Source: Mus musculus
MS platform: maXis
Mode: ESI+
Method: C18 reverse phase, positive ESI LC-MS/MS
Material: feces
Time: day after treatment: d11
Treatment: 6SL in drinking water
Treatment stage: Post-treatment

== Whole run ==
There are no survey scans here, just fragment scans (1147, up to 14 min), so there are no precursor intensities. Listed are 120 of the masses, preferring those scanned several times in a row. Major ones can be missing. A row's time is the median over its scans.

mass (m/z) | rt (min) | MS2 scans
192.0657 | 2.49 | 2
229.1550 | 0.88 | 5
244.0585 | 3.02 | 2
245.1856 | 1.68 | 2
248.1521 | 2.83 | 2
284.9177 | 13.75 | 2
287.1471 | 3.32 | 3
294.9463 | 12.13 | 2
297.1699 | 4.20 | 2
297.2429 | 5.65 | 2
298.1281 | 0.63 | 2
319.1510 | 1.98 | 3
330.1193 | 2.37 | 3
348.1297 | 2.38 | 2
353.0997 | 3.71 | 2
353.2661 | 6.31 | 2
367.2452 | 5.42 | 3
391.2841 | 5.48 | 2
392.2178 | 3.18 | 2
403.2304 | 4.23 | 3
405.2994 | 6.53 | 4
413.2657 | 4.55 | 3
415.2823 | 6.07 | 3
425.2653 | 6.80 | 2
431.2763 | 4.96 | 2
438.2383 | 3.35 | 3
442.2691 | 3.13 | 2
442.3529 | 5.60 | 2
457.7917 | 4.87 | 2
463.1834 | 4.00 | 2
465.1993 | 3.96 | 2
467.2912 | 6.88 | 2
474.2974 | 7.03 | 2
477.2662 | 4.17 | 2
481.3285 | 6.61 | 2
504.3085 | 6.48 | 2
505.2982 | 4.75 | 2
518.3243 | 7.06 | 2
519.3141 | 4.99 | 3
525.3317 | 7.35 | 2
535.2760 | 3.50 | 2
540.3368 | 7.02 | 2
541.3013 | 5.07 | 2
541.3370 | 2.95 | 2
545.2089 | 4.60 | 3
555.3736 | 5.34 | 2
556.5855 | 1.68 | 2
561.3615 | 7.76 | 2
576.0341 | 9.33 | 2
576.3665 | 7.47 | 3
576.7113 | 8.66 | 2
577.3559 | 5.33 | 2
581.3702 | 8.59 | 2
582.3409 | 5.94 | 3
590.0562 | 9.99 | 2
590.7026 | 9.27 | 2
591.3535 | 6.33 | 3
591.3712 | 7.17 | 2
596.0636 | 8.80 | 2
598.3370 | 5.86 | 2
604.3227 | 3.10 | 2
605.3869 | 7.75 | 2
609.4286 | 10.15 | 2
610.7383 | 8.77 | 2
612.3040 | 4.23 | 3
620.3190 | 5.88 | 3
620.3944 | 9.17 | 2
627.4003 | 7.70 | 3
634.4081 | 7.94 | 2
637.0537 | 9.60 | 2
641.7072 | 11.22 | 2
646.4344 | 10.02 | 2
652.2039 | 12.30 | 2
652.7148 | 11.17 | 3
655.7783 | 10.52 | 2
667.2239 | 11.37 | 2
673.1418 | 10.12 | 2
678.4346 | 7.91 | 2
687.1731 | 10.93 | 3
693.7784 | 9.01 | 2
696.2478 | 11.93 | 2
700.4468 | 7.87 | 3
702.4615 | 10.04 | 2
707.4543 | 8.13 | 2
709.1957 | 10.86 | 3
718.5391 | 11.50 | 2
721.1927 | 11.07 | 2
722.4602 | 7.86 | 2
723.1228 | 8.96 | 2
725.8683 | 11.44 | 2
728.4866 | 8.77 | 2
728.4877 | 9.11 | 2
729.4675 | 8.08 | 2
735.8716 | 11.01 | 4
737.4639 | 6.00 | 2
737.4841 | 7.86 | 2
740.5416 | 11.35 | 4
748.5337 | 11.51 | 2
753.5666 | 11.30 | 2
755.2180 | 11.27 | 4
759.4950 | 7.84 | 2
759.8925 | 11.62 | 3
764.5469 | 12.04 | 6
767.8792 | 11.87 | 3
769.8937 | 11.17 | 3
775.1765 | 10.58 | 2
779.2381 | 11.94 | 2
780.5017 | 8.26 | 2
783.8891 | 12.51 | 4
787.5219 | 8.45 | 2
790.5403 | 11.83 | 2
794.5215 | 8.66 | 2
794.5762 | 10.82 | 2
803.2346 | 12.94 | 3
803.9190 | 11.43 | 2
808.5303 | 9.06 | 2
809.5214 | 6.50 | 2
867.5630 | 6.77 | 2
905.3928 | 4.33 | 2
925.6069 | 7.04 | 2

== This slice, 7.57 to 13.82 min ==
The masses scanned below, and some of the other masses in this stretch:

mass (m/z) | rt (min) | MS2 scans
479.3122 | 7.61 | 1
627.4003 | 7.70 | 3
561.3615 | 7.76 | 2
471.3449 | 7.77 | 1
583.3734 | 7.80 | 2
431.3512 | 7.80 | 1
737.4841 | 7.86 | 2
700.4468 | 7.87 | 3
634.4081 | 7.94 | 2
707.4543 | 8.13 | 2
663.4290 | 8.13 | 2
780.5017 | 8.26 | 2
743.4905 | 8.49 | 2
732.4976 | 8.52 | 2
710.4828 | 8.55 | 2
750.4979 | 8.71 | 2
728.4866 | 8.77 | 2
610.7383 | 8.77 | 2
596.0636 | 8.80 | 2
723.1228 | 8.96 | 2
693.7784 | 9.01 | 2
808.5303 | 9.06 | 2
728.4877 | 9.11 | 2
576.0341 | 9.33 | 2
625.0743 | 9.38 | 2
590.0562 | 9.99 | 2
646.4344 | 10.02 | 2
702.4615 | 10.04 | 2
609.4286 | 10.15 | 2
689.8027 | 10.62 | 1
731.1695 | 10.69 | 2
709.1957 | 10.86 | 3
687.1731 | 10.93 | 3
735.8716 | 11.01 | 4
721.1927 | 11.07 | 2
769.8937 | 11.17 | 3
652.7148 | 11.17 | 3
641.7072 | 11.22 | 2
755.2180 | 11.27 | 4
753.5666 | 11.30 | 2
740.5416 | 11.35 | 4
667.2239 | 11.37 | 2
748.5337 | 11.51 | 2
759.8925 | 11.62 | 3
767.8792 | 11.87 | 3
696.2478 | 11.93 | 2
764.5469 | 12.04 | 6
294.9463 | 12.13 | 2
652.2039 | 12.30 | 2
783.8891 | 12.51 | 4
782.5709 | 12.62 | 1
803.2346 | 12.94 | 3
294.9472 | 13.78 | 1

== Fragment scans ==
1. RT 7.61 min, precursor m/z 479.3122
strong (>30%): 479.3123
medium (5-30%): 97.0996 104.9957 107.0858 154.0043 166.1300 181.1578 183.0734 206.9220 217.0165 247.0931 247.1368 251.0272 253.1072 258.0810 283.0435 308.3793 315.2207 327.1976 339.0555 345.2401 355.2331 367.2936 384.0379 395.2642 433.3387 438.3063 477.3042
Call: Tentative composition C29H44NaO4+. This scan alone may not settle the call.

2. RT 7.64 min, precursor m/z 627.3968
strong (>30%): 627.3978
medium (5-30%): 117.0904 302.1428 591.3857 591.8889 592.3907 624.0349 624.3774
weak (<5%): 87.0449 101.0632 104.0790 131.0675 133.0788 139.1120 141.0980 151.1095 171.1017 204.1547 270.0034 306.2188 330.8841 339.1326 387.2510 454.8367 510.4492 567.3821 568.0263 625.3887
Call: Fragments with one fitting formula: 171.1017 C9H15O3+, 139.1120 C9H15O+, 87.0449 C4H7O2+.

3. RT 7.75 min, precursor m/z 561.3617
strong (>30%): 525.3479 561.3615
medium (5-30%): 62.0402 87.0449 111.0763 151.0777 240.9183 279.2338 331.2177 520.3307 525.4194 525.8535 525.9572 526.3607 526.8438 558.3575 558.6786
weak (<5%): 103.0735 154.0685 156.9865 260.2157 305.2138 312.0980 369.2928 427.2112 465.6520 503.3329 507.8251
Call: Fragments with one fitting formula: 87.0449 C4H7O2+.

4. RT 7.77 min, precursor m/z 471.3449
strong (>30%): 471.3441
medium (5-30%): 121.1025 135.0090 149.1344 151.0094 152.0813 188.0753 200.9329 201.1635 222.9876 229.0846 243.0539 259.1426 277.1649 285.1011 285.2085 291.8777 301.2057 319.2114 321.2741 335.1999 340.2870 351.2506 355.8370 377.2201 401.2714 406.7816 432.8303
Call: Tentative composition C30H47O4+. This scan alone may not settle the call.

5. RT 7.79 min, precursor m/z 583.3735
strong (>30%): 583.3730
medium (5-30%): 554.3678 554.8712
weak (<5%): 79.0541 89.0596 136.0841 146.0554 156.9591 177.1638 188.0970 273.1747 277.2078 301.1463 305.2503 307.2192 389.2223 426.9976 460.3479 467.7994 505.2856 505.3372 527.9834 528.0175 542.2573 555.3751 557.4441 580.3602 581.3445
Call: Fragments with one fitting formula: 89.0596 C4H9O2+, 79.0541 C6H7+. Commonly read as 89.0596 (polyethylene glycol unit), though other structures fit.

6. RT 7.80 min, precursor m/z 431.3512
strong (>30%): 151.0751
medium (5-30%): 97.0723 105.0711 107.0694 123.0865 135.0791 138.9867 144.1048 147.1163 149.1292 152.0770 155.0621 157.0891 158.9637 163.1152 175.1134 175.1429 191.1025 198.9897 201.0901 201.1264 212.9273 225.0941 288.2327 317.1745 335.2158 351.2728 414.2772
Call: Tentative composition C28H47O3+. Much of the strong signal is not assigned to this ion.

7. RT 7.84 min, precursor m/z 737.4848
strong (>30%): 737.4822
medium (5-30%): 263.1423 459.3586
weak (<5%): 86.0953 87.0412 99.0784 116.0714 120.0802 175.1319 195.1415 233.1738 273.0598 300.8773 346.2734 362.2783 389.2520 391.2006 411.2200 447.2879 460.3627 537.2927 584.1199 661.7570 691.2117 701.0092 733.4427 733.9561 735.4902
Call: Fragments with one fitting formula: 120.0802 C8H10N+, 116.0714 C5H10NO2+. Commonly read as 120.0802 (phenylalanine immonium), though other structures fit.

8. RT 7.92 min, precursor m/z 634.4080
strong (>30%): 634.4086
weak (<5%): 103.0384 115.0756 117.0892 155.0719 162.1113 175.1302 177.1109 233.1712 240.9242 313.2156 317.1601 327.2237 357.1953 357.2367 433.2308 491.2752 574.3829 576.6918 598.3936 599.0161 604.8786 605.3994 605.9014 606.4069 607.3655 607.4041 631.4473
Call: Fragments with one fitting formula: 115.0756 C6H11O2+, 103.0384 C4H7O3+.

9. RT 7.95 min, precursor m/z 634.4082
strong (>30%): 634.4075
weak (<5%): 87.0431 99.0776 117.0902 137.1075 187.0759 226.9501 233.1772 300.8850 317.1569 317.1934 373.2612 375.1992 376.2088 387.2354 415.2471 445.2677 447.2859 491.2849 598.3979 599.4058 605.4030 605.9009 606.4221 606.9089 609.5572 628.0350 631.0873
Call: Fragments with one fitting formula: 137.1075 C8H13N2+, 87.0431 C4H7O2+.

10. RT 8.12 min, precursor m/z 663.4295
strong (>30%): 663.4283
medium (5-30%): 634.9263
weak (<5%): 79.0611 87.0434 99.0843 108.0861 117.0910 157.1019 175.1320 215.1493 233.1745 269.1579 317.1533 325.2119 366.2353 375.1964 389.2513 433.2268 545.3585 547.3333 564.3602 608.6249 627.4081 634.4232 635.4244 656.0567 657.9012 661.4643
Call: Neutral losses: 2 H2O to 627.4081. Fragments with one fitting formula: 157.1019 C12H13+, 87.0434 C4H7O2+.

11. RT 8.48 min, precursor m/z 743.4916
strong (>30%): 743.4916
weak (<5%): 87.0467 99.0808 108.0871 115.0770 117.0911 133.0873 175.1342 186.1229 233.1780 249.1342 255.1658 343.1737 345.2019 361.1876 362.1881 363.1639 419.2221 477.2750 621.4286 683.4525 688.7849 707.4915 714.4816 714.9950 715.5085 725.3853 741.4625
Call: Fragments with one fitting formula: 117.0911 C6H13O2+, 99.0808 C6H11O+.

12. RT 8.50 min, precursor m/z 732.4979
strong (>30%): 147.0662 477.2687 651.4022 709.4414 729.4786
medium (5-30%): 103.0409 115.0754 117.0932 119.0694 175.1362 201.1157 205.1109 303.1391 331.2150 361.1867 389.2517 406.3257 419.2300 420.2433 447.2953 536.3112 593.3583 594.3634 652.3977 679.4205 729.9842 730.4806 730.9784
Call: Fragments with one fitting formula: 119.0694 C5H11O3+.

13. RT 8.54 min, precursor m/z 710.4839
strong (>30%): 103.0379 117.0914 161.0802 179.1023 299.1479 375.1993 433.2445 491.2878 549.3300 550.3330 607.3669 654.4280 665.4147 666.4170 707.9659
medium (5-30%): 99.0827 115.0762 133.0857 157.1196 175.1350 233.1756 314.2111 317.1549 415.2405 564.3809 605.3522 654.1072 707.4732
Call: Fragments with one fitting formula: 117.0914 C6H13O2+, 115.0762 C6H11O2+, 103.0379 C4H7O3+.

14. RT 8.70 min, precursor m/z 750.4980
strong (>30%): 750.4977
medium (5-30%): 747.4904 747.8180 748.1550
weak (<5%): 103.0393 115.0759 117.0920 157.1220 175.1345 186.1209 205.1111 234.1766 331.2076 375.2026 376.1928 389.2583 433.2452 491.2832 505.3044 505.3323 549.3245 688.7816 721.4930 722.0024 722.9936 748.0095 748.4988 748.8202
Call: Fragments with one fitting formula: 115.0759 C6H11O2+, 103.0393 C4H7O3+.

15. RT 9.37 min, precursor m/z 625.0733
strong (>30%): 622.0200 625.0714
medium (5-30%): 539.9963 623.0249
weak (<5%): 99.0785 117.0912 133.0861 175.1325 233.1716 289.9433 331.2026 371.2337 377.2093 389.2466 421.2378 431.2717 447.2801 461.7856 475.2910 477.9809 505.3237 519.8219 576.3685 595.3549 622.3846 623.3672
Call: Fragments with one fitting formula: 133.0861 C6H13O3+, 117.0912 C6H13O2+.

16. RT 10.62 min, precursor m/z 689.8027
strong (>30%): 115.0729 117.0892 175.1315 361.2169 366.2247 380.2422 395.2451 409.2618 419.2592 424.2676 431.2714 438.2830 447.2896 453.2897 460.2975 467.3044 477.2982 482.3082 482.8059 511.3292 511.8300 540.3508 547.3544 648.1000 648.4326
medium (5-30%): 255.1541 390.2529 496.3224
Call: No annotation.

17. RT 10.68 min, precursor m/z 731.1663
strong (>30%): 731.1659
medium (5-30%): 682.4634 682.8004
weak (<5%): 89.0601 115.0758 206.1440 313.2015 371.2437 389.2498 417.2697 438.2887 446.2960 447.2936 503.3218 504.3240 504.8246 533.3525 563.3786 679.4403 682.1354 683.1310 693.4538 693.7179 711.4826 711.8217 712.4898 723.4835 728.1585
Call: Fragments with one fitting formula: 115.0758 C6H11O2+, 89.0601 C4H9O2+.

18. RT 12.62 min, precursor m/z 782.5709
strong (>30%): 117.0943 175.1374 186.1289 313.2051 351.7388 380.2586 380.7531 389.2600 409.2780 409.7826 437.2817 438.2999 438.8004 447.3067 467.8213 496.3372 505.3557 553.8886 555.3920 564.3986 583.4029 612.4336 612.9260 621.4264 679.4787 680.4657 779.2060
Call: Assigned ions: 621.4264 C36H62O6P+, 564.3986 C29H59NO7P+, 438.2999 C21H45NO6P+, 380.2586 C25H34NO2+. Tentative composition C44H81NO8P+.

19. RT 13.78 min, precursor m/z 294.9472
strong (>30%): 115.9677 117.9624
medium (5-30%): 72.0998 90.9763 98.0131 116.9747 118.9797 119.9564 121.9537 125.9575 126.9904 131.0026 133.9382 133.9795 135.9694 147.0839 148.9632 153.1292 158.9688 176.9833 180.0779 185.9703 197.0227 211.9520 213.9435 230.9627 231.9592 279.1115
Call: Likely inorganic or metal-containing ion. Estimated probability 0.65.

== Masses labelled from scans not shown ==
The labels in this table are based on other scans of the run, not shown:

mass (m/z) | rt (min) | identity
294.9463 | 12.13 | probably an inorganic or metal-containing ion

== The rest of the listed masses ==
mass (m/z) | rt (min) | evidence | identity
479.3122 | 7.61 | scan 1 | tentatively C29H44NaO4+
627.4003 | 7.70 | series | likely a PEG-type polymer or detergent, one of a series 44.026 Da apart in neutral mass
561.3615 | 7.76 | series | likely a PEG-type polymer or detergent, one of a series 44.026 Da apart in neutral mass
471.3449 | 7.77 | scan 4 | tentatively C30H47O4+
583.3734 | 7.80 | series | likely a PEG-type polymer or detergent, one of a series 44.026 Da apart in neutral mass
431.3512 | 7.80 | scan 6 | tentatively C28H47O3+ (the spectrum may be mixed)
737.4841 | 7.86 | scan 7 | unknown
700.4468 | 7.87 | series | likely a PEG-type polymer or detergent, one of a series 44.026 Da apart in neutral mass
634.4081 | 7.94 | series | likely a PEG-type polymer or detergent, one of a series 44.026 Da apart in neutral mass
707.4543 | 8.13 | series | likely a PEG-type polymer or detergent, one of a series 44.026 Da apart in neutral mass
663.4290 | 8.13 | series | likely a PEG-type polymer or detergent, one of a series 44.026 Da apart in neutral mass
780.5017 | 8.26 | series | likely a PEG-type polymer or detergent, one of a series 44.026 Da apart in neutral mass
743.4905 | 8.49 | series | likely a PEG-type polymer or detergent, one of a series 44.026 Da apart in neutral mass
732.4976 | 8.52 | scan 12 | unknown
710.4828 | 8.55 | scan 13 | unknown
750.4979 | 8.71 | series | likely a PEG-type polymer or detergent, one of a series 44.026 Da apart in neutral mass
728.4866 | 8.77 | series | likely a PEG-type polymer or detergent, one of a series 44.026 Da apart in neutral mass
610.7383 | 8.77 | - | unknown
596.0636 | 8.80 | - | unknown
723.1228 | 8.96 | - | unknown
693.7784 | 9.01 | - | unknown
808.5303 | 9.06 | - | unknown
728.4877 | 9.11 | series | likely a PEG-type polymer or detergent, one of a series 44.026 Da apart in neutral mass
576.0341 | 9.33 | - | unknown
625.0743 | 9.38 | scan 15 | unknown
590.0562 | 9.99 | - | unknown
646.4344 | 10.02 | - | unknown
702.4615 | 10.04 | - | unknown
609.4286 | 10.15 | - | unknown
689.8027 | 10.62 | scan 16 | unknown
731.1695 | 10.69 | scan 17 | unknown
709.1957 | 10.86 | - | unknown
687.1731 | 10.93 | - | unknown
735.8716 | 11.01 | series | likely a PEG-type polymer or detergent, one of a series 44.026 Da apart in neutral mass
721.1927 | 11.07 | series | likely a PEG-type polymer or detergent, one of a series 44.026 Da apart in neutral mass
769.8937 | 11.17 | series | likely a PEG-type polymer or detergent, one of a series 44.026 Da apart in neutral mass
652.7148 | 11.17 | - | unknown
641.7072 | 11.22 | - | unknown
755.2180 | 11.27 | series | likely a PEG-type polymer or detergent, one of a series 44.026 Da apart in neutral mass
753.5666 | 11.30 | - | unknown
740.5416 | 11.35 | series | likely a PEG-type polymer or detergent, one of a series 44.026 Da apart in neutral mass
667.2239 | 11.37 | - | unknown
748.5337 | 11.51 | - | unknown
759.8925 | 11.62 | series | likely a PEG-type polymer or detergent, one of a series 44.026 Da apart in neutral mass
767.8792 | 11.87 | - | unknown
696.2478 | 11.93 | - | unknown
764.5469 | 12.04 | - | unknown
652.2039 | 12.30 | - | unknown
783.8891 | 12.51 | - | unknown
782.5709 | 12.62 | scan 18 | tentatively C44H81NO8P+
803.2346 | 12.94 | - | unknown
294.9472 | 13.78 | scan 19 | probably an inorganic or metal-containing ion